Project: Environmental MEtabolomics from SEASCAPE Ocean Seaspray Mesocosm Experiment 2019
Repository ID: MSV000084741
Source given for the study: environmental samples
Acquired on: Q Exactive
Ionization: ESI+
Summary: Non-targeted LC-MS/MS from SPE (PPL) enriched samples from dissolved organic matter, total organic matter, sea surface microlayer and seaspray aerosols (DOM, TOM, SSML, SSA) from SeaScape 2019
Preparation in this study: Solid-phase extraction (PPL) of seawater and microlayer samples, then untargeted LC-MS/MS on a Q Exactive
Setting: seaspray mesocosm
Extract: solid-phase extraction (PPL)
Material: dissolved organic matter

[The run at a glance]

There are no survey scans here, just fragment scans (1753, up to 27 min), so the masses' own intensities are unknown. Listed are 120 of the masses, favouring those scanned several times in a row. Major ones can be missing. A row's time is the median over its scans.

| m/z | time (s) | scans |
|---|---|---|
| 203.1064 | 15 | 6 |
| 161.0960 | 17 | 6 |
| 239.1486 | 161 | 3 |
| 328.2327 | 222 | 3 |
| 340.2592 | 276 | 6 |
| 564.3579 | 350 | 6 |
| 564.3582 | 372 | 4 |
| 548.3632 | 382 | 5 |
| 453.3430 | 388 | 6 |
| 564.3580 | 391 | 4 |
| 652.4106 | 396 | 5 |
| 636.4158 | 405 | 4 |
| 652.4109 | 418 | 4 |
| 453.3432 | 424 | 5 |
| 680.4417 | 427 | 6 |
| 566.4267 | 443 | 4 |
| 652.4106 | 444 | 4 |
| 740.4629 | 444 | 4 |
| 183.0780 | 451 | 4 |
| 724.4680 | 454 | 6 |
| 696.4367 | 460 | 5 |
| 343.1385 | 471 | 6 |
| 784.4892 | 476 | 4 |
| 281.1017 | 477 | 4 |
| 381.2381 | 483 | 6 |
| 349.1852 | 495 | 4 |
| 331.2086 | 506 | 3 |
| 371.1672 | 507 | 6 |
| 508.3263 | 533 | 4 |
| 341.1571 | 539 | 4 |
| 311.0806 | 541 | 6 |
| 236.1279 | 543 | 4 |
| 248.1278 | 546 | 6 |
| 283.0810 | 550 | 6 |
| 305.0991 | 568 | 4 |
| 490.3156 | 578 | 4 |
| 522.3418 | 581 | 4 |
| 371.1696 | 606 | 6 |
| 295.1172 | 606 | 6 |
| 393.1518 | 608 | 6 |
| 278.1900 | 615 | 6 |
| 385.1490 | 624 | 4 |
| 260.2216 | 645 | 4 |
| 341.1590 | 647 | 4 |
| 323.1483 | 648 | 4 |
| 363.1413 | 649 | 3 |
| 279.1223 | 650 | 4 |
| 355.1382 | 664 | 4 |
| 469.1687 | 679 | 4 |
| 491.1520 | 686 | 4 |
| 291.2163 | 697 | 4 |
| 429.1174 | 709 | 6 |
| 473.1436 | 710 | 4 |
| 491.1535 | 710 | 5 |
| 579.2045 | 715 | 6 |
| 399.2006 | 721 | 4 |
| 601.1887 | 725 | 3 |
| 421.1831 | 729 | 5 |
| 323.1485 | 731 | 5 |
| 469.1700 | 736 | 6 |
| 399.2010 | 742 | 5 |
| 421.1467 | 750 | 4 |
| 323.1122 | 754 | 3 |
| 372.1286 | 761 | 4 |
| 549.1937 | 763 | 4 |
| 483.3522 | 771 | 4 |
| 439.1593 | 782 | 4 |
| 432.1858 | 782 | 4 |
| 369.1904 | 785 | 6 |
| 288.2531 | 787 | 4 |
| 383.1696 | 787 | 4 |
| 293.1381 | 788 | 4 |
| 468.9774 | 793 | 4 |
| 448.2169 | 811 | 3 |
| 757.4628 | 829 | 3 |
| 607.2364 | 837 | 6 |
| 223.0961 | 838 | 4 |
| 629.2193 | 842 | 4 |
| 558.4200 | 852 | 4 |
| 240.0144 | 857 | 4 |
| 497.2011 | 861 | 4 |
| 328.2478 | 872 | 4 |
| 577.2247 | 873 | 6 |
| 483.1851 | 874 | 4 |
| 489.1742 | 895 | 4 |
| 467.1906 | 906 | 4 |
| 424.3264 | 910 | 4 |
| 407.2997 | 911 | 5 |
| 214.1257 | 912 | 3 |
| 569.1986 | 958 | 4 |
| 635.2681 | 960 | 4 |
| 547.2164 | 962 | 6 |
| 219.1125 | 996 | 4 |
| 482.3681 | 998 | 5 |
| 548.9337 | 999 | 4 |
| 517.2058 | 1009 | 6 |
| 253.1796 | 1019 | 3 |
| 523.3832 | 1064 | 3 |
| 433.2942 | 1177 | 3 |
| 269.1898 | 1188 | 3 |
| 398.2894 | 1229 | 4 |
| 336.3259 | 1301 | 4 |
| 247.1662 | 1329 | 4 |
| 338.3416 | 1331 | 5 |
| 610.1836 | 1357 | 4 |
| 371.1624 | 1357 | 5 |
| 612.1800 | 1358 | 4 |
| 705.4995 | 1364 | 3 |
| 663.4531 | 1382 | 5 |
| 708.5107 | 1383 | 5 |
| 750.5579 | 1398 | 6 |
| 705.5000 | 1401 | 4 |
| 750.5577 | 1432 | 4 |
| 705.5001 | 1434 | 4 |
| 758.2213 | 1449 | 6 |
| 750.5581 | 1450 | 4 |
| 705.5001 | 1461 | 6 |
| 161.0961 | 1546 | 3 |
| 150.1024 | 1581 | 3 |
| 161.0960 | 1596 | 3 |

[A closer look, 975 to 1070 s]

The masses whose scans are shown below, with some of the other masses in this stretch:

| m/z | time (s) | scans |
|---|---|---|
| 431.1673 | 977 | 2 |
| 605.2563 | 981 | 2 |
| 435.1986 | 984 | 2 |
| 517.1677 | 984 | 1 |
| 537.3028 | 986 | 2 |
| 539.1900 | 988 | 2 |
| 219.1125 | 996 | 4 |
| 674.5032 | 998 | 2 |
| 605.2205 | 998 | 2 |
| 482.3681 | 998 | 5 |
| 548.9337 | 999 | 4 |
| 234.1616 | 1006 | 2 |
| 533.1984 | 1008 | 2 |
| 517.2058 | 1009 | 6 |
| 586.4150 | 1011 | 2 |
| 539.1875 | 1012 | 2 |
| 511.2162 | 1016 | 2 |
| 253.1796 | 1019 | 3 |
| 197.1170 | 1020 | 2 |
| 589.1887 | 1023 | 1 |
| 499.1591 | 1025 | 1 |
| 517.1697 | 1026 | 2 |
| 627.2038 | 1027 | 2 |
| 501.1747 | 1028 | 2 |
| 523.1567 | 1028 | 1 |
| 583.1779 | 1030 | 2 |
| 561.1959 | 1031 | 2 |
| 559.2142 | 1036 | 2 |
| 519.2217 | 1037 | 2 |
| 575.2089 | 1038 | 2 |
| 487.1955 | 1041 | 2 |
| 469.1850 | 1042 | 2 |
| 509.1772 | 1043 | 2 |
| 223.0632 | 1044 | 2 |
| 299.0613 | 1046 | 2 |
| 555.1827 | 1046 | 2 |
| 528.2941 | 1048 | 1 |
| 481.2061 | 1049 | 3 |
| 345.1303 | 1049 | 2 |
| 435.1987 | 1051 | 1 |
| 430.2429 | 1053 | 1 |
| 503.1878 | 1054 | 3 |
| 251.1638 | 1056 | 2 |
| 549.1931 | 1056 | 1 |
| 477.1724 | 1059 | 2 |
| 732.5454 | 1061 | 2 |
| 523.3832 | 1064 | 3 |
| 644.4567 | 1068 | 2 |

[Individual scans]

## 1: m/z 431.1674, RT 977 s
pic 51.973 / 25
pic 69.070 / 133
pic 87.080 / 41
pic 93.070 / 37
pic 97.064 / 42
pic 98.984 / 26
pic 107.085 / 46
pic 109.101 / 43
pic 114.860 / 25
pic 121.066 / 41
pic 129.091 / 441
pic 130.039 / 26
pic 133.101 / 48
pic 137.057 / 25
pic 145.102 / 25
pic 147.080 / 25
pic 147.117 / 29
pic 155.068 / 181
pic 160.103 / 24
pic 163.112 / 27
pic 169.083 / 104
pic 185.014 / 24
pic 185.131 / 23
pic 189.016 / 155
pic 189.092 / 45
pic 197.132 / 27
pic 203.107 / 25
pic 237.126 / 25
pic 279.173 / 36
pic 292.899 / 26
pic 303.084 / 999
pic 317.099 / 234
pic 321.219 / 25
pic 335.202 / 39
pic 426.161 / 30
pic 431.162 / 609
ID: By mass alone: 129.091 C7H13O2+, 69.070 C5H9+. Formula candidates: C21H28NaO8+ 0.24. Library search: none.

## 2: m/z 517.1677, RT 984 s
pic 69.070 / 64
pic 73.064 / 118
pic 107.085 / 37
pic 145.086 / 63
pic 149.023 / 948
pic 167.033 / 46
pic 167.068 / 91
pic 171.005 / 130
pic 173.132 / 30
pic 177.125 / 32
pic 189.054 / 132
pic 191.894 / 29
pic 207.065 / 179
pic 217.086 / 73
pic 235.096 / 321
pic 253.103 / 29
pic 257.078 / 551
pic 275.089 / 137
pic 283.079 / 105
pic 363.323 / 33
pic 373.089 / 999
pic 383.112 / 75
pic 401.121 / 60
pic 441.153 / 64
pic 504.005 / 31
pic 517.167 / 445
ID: Ion C24H30NaO11+, likely [M+Na]+ of C24H30O11; structure open. Class: Carboxylic acids and derivatives.
Fragment ions: 517.167: C24H30NaO11+ (precursor); 441.153: C24H25O8+; 401.121: C21H21O8+; 383.112: C21H19O7+; 373.089: C17H18NaO8+; 283.079: C11H16NaO7+; 275.089: C13H16NaO5+; 257.078: C13H14NaO4+; 235.096: C13H15O4+; 217.086: C13H13O3+; 207.065: C11H11O4+; 189.054: C11H9O3+; 167.068: C7H12NaO3+; 167.033: C8H7O4+; 149.023: C8H5O3+; 145.086: C7H13O3+; 73.064: C4H9O+; 69.070: C5H9+

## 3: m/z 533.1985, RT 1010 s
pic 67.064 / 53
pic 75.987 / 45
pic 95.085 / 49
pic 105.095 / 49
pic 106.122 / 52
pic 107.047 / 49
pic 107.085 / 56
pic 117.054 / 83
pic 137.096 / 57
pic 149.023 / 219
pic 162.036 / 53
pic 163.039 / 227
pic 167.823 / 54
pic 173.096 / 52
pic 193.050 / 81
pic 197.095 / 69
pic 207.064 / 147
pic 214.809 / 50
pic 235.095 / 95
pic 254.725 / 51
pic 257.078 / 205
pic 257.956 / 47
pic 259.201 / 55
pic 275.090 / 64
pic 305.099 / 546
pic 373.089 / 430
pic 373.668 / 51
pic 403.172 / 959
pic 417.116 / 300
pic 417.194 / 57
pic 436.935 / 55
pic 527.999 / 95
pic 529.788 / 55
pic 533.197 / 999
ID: Ion C25H34NaO11+, likely [M+Na]+ of C25H34O11; structure open.
Fragment ions: 533.197: C25H34NaO11+ (precursor); 417.116: C19H22NaO9+; 403.172: C20H28NaO7+; 373.089: C17H18NaO8+; 305.099: C14H18NaO6+; 275.090: C15H15O5+; 257.078: C13H14NaO4+; 207.064: C11H11O4+; 197.095: C14H13O+; 193.050: C10H9O4+; 173.096: C12H13O+; 163.039: C9H7O3+; 149.023: C8H5O3+; 137.096: C9H13O+; 117.054: C5H9O3+; 107.085: C8H11+; 107.047: C5H8NaO+; 95.085: C7H11+

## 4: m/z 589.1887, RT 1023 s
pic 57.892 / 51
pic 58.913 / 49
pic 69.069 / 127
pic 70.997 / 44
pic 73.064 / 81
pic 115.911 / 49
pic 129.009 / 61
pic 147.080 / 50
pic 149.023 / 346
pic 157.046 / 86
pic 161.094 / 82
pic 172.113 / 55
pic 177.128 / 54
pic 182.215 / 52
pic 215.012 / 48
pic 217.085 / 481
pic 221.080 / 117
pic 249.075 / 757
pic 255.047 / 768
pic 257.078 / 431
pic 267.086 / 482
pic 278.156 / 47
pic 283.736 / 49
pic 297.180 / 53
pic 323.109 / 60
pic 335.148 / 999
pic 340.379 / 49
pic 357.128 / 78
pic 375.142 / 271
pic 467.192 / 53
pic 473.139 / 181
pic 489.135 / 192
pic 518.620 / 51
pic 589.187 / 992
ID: Ion C27H34NaO13+, likely [M+Na]+ of C27H34O13; structure open.
Fragment ions: 589.187: C27H34NaO13+ (precursor); 489.135: C22H26NaO11+; 375.142: C20H23O7+; 335.148: C18H23O6+; 323.109: C14H20NaO7+; 267.086: C13H15O6+; 257.078: C13H14NaO4+; 255.047: C9H12NaO7+; 249.075: C13H13O5+; 221.080: C12H13O4+; 217.085: C13H13O3+; 177.128: C12H17O+; 157.046: C5H10NaO4+; 149.023: C8H5O3+; 147.080: C10H11O+; 73.064: C4H9O+; 69.069: C5H9+

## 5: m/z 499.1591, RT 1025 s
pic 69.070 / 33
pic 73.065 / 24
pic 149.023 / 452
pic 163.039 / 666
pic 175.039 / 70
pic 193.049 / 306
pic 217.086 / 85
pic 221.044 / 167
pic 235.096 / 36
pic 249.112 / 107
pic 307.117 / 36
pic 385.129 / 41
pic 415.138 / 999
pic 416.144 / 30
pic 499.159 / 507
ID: Best ion formula, uncertain: C26H27O10+.
Fragment ions: 499.159: C26H27O10+ (precursor); 415.138: C22H23O8+ loss of C4H4O2; 249.112: C14H17O4+; 221.044: C11H9O5+; 217.086: C13H13O3+; 193.049: C10H9O4+; 175.039: C10H7O3+; 163.039: C9H7O3+; 149.023: C8H5O3+

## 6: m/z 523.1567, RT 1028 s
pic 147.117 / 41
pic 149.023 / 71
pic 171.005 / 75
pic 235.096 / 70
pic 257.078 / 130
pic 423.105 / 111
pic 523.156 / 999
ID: Ion C26H28NaO10+, likely [M+Na]+ of C26H28O10; structure open.
Fragment ions: 523.156: C26H28NaO10+ (precursor); 423.105: C21H20NaO8+; 257.078: C13H14NaO4+; 235.096: C13H15O4+; 149.023: C8H5O3+; 147.117: C11H15+

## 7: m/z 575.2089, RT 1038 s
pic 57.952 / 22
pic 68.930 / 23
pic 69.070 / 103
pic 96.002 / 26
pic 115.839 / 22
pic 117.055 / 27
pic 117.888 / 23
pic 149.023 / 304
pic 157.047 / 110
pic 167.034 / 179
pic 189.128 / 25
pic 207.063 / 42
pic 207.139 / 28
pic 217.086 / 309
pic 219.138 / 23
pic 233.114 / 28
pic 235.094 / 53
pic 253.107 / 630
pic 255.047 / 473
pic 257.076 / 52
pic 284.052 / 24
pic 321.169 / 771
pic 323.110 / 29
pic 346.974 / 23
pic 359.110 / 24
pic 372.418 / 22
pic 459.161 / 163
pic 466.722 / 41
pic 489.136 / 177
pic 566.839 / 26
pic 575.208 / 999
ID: Ion C27H36NaO12+, likely [M+Na]+ of C27H36O12; structure open.
Fragment ions: 575.208: C27H36NaO12+ (precursor); 489.136: C22H26NaO11+ loss of C5H10O; 459.161: C22H28NaO9+; 321.169: C18H25O5+; 255.047: C9H12NaO7+; 253.107: C13H17O5+; 235.094: C11H16NaO4+; 217.086: C13H13O3+; 207.063: C9H12NaO4+; 167.034: C8H7O4+; 157.047: C5H10NaO4+; 149.023: C8H5O3+; 69.070: C5H9+

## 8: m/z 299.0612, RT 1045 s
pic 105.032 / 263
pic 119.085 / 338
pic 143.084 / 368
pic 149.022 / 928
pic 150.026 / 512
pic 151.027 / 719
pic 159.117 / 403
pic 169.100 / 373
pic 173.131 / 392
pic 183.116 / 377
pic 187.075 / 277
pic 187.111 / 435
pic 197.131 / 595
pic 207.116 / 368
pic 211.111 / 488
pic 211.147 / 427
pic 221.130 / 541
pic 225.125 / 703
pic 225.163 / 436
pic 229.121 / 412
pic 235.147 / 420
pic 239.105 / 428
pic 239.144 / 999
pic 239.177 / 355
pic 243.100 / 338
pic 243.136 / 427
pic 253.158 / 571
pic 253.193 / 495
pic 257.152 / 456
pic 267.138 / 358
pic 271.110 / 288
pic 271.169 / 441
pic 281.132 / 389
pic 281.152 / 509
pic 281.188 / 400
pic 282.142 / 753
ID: Formula: undetermined. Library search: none.

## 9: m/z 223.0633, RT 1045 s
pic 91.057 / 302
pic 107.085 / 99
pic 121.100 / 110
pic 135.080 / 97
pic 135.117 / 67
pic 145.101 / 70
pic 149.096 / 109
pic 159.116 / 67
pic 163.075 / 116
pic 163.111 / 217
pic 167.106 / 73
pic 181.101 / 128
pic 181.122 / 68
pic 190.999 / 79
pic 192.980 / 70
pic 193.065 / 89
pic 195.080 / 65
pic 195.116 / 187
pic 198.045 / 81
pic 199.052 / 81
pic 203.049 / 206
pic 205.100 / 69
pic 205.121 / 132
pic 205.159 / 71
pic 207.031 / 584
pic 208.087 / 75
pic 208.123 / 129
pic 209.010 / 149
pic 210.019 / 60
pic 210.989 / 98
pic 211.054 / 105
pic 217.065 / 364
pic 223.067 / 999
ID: By mass alone: 135.080 C9H11O+, 107.085 C8H11+. Formula: undetermined. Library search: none.

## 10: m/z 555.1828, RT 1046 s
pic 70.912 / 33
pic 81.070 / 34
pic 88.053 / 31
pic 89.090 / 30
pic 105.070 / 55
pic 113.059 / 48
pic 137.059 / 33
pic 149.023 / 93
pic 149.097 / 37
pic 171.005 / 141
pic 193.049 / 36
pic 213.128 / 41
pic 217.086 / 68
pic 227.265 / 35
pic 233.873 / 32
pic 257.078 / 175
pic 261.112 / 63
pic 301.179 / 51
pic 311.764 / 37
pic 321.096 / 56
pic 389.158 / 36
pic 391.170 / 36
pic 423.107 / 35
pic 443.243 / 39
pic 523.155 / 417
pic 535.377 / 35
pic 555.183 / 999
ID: Ion C27H32NaO11+, likely [M+Na]+ of C27H32O11; structure open.
Fragment ions: 555.183: C27H32NaO11+ (precursor); 523.155: C26H28NaO10+ loss of CH4O; 321.096: C16H17O7+; 301.179: C19H25O3+; 261.112: C15H17O4+; 257.078: C13H14NaO4+; 217.086: C13H13O3+; 213.128: C15H17O+; 193.049: C10H9O4+; 149.097: C10H13O+; 149.023: C8H5O3+; 137.059: C8H9O2+; 113.059: C6H9O2+; 105.070: C8H9+; 81.070: C6H9+

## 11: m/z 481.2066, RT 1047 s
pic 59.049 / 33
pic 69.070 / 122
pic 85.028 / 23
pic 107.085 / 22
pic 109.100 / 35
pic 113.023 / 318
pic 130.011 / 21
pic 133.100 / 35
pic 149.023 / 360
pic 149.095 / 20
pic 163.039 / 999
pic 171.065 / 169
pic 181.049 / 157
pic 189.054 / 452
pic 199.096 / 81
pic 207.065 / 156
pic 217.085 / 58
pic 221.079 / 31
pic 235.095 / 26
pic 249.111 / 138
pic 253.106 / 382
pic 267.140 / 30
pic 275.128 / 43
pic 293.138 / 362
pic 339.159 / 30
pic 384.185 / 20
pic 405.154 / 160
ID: Ion C24H33O10+, likely [M+H]+ of C24H32O10; structure open.
Fragment ions: 405.154: C21H25O8+ loss of C3H8O2; 293.138: C16H21O5+; 275.128: C16H19O4+; 253.106: C13H17O5+; 249.111: C14H17O4+; 217.085: C13H13O3+; 207.065: C11H11O4+; 199.096: C10H15O4+; 189.054: C11H9O3+; 181.049: C9H9O4+; 171.065: C8H11O4+; 163.039: C9H7O3+; 149.023: C8H5O3+; 113.023: C5H5O3+; 69.070: C5H9+

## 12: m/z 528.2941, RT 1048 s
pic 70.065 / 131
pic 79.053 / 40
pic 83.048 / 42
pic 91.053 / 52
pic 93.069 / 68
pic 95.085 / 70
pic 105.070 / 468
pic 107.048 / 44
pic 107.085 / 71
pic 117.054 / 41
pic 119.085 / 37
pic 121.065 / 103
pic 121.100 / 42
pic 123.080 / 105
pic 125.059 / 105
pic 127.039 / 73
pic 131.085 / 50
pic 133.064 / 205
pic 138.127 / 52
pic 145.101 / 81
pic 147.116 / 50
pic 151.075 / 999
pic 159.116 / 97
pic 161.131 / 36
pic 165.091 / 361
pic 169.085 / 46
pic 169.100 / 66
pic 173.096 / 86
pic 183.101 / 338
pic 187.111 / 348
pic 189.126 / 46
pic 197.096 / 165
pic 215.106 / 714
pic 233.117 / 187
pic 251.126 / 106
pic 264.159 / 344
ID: Formula candidates: C30H42NO7+ 0.67. Under C30H42NO7+: fragments: 264.159 C15H22NO3+, 233.117 C14H17O3+, 215.106 C14H15O2+, 197.096 C14H13O+, 187.111 C13H15O+, 183.101 C10H15O3+, 173.096 C12H13O+, 169.100 C13H13+, 169.085 C9H13O3+, 165.091 C10H13O2+, 159.116 C12H15+, 151.075 C9H11O2+, 147.116 C11H15+, 145.101 C11H13+, 138.127 C9H16N+, 133.064 C9H9O+, 131.085 C10H11+, 127.039 C6H7O3+, 125.059 C7H9O2+, 123.080 C8H11O+, 121.100 C9H13+, 121.065 C8H9O+, 117.054 C5H9O3+, 107.085 C8H11+, 107.048 C7H7O+, 105.070 C8H9+, 95.085 C7H11+, 93.069 C7H9+, 91.053 C7H7+, 83.048 C5H7O+, 79.053 C6H7+, 70.065 C4H8N+. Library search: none.

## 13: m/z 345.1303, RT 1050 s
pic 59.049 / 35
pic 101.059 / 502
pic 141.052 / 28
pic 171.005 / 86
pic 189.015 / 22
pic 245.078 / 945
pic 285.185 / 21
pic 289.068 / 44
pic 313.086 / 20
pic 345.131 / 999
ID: Ion C17H22NaO6+, likely [M+Na]+ of C17H22O6; structure open. Class: Benzene and substituted derivatives.
Fragment ions: 345.131: C17H22NaO6+ (precursor); 289.068: C13H14NaO6+ loss of C4H8; 245.078: C12H14NaO4+; 101.059: C5H9O2+

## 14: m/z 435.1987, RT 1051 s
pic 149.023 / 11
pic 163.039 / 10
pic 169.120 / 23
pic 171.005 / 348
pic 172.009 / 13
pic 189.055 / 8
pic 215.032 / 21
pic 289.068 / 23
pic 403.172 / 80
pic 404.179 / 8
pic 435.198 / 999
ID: Ion C21H32NaO8+, likely [M+Na]+ of C21H32O8; structure open. Class: Benzene and substituted derivatives.
Fragment ions: 435.198: C21H32NaO8+ (precursor); 403.172: C20H28NaO7+ loss of CH4O; 289.068: C13H14NaO6+; 215.032: C10H8NaO4+; 169.120: C8H18NaO2+

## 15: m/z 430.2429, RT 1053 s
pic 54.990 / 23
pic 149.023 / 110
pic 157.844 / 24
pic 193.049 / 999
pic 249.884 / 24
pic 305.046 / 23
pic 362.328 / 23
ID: Comes out with scan 14, and together they fit one molecule, C21H32O8, as [M+Na]+ there and [M+NH4]+ here. That would make the ion C21H36NO8+.
Fragment ions: 193.049: C10H9O4+; 149.023: C8H5O3+

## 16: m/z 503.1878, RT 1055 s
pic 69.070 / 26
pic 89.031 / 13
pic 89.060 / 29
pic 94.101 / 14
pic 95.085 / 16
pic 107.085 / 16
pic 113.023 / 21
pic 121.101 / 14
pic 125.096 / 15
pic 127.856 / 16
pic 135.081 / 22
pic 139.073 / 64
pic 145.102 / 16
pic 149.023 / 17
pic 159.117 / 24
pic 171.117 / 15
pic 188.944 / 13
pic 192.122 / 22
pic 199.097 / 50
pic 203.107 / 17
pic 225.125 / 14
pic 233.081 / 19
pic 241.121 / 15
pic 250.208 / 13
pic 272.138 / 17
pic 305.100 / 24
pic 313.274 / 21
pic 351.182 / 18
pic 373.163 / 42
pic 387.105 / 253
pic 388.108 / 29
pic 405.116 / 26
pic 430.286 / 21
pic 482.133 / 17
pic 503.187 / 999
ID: Elutes with scan 11, and the two masses fit one molecule, C24H32O10, as [M+H]+ there and [M+Na]+ here. So this ion is probably C24H32NaO10+.
Fragment ions: 503.187: C24H32NaO10+ (precursor); 405.116: C18H22NaO9+ loss of C6H10O; 387.105: C18H20NaO8+; 373.163: C21H25O6+; 241.121: C16H17O2+; 233.081: C13H13O4+; 225.125: C14H18NaO+; 203.107: C13H15O2+; 171.117: C13H15+; 159.117: C12H15+; 149.023: C8H5O3+; 145.102: C11H13+; 139.073: C6H12NaO2+; 135.081: C9H11O+; 125.096: C8H13O+; 121.101: C9H13+; 113.023: C5H5O3+; 107.085: C8H11+; 95.085: C7H11+; 89.060: C4H9O2+; 69.070: C5H9+

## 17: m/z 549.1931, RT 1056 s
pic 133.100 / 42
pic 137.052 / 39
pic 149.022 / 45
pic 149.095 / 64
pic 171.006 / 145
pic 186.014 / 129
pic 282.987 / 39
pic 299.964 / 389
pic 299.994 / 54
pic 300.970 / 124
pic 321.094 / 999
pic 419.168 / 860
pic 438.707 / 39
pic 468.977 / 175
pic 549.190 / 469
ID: Best ion formula, uncertain: C25H34NaO12+.
Fragment ions: 549.190: C25H34NaO12+ (precursor); 419.168: C20H28NaO8+; 321.094: C14H18NaO7+; 149.095: C10H13O+; 149.022: C8H5O3+; 133.100: C10H13+

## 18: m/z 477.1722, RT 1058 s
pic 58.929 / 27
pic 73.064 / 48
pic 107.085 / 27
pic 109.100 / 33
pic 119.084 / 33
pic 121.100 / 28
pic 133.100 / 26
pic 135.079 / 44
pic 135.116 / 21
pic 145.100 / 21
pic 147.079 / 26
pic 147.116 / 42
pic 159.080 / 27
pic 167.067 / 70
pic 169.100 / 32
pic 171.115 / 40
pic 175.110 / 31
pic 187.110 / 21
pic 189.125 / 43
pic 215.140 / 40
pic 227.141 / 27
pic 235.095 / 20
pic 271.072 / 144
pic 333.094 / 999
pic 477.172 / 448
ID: Best ion formula, uncertain: C22H30NaO10+.
Fragment ions: 477.172: C22H30NaO10+ (precursor); 333.094: C15H18NaO7+; 189.125: C11H18NaO+; 167.067: C7H12NaO3+; 147.116: C11H15+; 135.079: C9H11O+; 73.064: C4H9O+

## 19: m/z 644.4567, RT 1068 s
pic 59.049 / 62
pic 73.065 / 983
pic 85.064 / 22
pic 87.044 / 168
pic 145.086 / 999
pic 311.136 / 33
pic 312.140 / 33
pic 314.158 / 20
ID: Ion C31H66NO12+, likely [M+NH4]+ of C31H62O12; structure open.
Fragment ions: 145.086: C7H13O3+; 87.044: C4H7O2+; 73.065: C4H9O+; 59.049: C3H7O+

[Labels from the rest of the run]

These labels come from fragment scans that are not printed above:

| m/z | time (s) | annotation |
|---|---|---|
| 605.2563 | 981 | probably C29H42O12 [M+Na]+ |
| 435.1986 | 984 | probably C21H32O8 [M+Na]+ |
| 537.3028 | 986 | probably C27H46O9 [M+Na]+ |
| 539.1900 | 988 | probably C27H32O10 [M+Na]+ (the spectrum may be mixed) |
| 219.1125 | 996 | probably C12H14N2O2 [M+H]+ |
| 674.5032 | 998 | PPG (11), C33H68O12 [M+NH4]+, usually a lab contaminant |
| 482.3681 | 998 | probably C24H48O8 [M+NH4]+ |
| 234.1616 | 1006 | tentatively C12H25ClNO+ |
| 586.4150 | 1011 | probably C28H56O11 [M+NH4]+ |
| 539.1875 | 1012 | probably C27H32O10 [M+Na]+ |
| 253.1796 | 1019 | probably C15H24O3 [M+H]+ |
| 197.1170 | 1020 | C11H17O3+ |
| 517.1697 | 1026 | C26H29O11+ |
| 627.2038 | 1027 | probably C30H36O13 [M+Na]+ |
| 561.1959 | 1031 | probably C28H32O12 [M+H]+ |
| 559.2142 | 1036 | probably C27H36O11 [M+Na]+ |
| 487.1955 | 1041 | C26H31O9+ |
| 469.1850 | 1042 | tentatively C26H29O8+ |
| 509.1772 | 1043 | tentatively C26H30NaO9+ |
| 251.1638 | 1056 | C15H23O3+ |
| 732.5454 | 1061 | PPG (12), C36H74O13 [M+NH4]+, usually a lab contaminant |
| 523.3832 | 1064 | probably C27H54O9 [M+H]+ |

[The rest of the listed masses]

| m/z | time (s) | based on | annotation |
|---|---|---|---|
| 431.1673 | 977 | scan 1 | unknown |
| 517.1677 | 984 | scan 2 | probably C24H30O11 [M+Na]+ |
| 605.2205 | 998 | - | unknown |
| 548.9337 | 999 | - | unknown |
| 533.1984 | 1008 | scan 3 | probably C25H34O11 [M+Na]+ |
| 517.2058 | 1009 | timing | probably [M+H]+ of the molecule that gives 539.1875 (C27H32O10) |
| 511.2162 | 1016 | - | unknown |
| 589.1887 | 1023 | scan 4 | probably C27H34O13 [M+Na]+ |
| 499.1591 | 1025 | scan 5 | tentatively C26H27O10+ |
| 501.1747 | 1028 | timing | probably [M+H]+ of the molecule that gives 523.1567 (C26H28O10) |
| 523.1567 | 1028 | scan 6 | probably C26H28O10 [M+Na]+ |
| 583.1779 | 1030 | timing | probably [M+Na]+ of the molecule that gives 561.1959 (C28H32O12) |
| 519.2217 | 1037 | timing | probably [M+H-H2O]+ of the molecule that gives 559.2142 (C27H36O11) |
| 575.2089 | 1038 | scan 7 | probably C27H36O12 [M+Na]+ |
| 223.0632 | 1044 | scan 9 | unknown |
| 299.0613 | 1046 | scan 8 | unknown |
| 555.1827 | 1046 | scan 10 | probably C27H32O11 [M+Na]+ |
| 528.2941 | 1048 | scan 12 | unknown |
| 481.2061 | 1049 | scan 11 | probably C24H32O10 [M+H]+ |
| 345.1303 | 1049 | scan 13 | probably C17H22O6 [M+Na]+ |
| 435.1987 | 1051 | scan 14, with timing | probably [M+Na]+ of the molecule that gives 430.2429 (C21H32O8) |
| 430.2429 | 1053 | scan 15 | probably C21H32O8 [M+NH4]+ |
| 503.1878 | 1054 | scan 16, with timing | probably [M+Na]+ of the molecule that gives 481.2061 (C24H32O10) |
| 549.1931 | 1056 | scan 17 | tentatively C25H34NaO12+ |
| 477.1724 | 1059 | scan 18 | tentatively C22H30NaO10+ |
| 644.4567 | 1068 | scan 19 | probably C31H62O12 [M+NH4]+ |

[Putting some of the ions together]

- At 1012 s, 2 masses probably come from one molecule, C27H32O10: 539.1875 [M+Na]+ and 517.2058 [M+H]+.
- At 1028 s, 2 masses probably come from one molecule, C26H28O10: 523.1567 [M+Na]+ and 501.1747 [M+H]+.
- At 1031 s, 2 masses probably come from one molecule, C28H32O12: 561.1959 [M+H]+ and 583.1779 [M+Na]+.
- At 1036 s, 2 masses probably come from one molecule, C27H36O11: 559.2142 [M+Na]+ and 519.2217 [M+H-H2O]+.
- At 1049 s, 2 masses probably come from one molecule, C24H32O10: 481.2061 [M+H]+ and 503.1878 [M+Na]+.
- At 1053 s, 2 masses probably come from one molecule, C21H32O8: 430.2429 [M+NH4]+ and 435.1987 [M+Na]+.